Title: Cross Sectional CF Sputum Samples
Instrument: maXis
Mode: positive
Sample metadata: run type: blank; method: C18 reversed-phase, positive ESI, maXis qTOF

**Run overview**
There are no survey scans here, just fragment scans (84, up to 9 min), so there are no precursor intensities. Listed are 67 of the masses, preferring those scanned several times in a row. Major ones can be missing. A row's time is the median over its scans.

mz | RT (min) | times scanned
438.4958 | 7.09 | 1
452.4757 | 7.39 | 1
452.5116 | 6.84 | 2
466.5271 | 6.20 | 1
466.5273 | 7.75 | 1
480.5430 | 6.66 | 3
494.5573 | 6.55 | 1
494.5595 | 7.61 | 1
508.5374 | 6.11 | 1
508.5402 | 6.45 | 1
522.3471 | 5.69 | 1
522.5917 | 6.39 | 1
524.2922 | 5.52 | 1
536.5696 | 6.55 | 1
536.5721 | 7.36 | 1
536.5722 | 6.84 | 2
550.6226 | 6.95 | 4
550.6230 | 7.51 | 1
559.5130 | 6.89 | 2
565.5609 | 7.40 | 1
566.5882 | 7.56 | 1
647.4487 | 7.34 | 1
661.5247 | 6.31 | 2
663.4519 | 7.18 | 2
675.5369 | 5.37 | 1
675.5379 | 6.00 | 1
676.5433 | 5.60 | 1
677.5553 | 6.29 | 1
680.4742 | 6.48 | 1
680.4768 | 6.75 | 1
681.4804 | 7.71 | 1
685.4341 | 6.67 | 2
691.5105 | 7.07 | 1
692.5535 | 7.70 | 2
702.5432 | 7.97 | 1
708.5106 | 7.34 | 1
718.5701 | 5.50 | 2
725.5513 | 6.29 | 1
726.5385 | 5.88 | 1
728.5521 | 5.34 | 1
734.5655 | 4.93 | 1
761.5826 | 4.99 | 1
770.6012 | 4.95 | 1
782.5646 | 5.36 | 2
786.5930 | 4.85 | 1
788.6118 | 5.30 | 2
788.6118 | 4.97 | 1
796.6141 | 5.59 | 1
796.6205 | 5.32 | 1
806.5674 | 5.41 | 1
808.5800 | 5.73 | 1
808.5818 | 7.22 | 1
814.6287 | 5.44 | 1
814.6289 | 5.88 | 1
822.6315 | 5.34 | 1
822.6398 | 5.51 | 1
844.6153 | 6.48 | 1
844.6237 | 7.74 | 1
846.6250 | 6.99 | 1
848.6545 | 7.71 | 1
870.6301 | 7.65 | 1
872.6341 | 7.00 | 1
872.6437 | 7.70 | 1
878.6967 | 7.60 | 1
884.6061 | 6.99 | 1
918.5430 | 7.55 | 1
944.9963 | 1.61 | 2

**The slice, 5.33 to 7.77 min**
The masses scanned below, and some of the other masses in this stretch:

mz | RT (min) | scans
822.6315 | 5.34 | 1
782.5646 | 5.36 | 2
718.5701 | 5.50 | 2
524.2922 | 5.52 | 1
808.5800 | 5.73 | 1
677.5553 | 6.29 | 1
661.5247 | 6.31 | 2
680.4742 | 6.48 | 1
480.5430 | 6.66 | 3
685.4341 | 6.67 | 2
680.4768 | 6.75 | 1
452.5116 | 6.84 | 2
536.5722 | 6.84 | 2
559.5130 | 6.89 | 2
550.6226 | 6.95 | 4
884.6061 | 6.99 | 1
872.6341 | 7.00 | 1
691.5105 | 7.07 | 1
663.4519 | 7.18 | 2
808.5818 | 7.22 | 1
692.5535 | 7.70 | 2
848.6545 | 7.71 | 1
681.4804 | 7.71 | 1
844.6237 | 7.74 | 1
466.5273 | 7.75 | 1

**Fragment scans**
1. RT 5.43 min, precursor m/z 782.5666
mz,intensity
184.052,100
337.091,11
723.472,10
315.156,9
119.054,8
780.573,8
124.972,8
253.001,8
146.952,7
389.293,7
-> Tentative composition C44H81NO8P+. Confidence 0.66.
Peak formulas, by exact mass:
315.156 C12H28O7P+

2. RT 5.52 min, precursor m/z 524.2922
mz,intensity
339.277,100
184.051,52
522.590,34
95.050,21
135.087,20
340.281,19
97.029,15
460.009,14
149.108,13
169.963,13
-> Low-mass fragments fit 95.050 C6H7O+. No formula scored well. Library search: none.

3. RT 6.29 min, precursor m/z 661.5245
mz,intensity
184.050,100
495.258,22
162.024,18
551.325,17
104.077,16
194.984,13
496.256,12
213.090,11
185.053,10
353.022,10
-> Tentative composition C36H74N2O6P+. The call may need more than this one scan. Confidence 0.69.
Peak formulas, by exact mass:
213.090 C14H13O2+

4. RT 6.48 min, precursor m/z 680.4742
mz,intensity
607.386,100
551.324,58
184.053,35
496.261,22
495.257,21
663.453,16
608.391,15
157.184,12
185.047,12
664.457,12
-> Tentative composition C42H67NO4P+. This scan alone may not settle the call.

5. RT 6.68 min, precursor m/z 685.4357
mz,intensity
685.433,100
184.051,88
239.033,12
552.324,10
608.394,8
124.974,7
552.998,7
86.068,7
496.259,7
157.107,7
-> Tentative composition C42H63NaO4P+. Another ion of the same compound would help confirm this.

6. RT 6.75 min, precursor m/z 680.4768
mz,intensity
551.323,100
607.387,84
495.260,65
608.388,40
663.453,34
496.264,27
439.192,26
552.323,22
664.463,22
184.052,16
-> Tentative composition C42H67NO4P+. Confidence 0.86. Class: Organic phosphoric acids and derivatives.
Peak formulas, by exact mass:
552.323 C33H47NO4P+
607.387 C38H56O4P+ (loss of C4H11N)
663.453 C42H64O4P+ (loss of NH3)
664.463 C42H65O4P+•

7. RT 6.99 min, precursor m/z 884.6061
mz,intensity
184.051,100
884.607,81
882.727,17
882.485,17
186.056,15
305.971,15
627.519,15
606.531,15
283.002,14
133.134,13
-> Probably Hex2Cer 34:1;O2, C46H87NO13, as [M+Na]+. Another ion of the same compound would help confirm this. Confidence 0.74.
Peak formulas, by exact mass:
606.531 C34H72NO7+
884.607 C46H87NNaO13+ precursor

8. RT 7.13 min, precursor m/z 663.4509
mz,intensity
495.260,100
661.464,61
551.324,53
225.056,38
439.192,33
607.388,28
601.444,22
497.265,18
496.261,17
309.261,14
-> Tentative composition C42H64O4P+. Some main peaks are unassigned, so the spectrum may be mixed.

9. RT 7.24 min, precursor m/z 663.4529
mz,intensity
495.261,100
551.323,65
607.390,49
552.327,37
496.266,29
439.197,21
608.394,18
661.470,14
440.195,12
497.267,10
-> Composition C42H64O4P+; not identified further. This scan alone may not settle the call. Some main peaks are unassigned, so the spectrum may be mixed.

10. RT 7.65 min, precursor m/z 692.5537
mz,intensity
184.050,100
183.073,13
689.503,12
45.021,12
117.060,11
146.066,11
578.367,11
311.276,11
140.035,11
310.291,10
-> Low-mass fragments fit 140.035 C6H6NO3+. No formula scored well. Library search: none.

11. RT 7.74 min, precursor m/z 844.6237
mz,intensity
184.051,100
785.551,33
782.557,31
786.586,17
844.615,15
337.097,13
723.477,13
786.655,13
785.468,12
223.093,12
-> Precursor loses C3H9N to 785.551. No formula scored well. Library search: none.

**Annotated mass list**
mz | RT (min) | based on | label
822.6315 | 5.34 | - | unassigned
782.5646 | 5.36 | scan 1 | tentatively C44H81NO8P+
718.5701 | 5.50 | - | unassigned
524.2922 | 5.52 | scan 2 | unassigned
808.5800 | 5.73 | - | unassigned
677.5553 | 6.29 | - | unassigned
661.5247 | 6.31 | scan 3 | tentatively C36H74N2O6P+
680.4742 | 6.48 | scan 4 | tentatively C42H67NO4P+
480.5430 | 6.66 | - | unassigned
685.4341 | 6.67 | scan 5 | tentatively C42H63NaO4P+
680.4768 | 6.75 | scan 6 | tentatively C42H67NO4P+
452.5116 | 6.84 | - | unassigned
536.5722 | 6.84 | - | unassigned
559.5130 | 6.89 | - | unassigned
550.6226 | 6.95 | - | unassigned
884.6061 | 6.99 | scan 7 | likely Hex2Cer 34:1;O2, C46H87NO13 [M+Na]+
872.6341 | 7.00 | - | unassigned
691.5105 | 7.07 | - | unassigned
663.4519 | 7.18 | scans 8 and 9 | tentatively C42H64O4P+ (the spectrum may be mixed)
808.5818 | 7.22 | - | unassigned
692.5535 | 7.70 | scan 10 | unassigned
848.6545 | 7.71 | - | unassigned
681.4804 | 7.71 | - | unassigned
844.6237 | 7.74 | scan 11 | unassigned
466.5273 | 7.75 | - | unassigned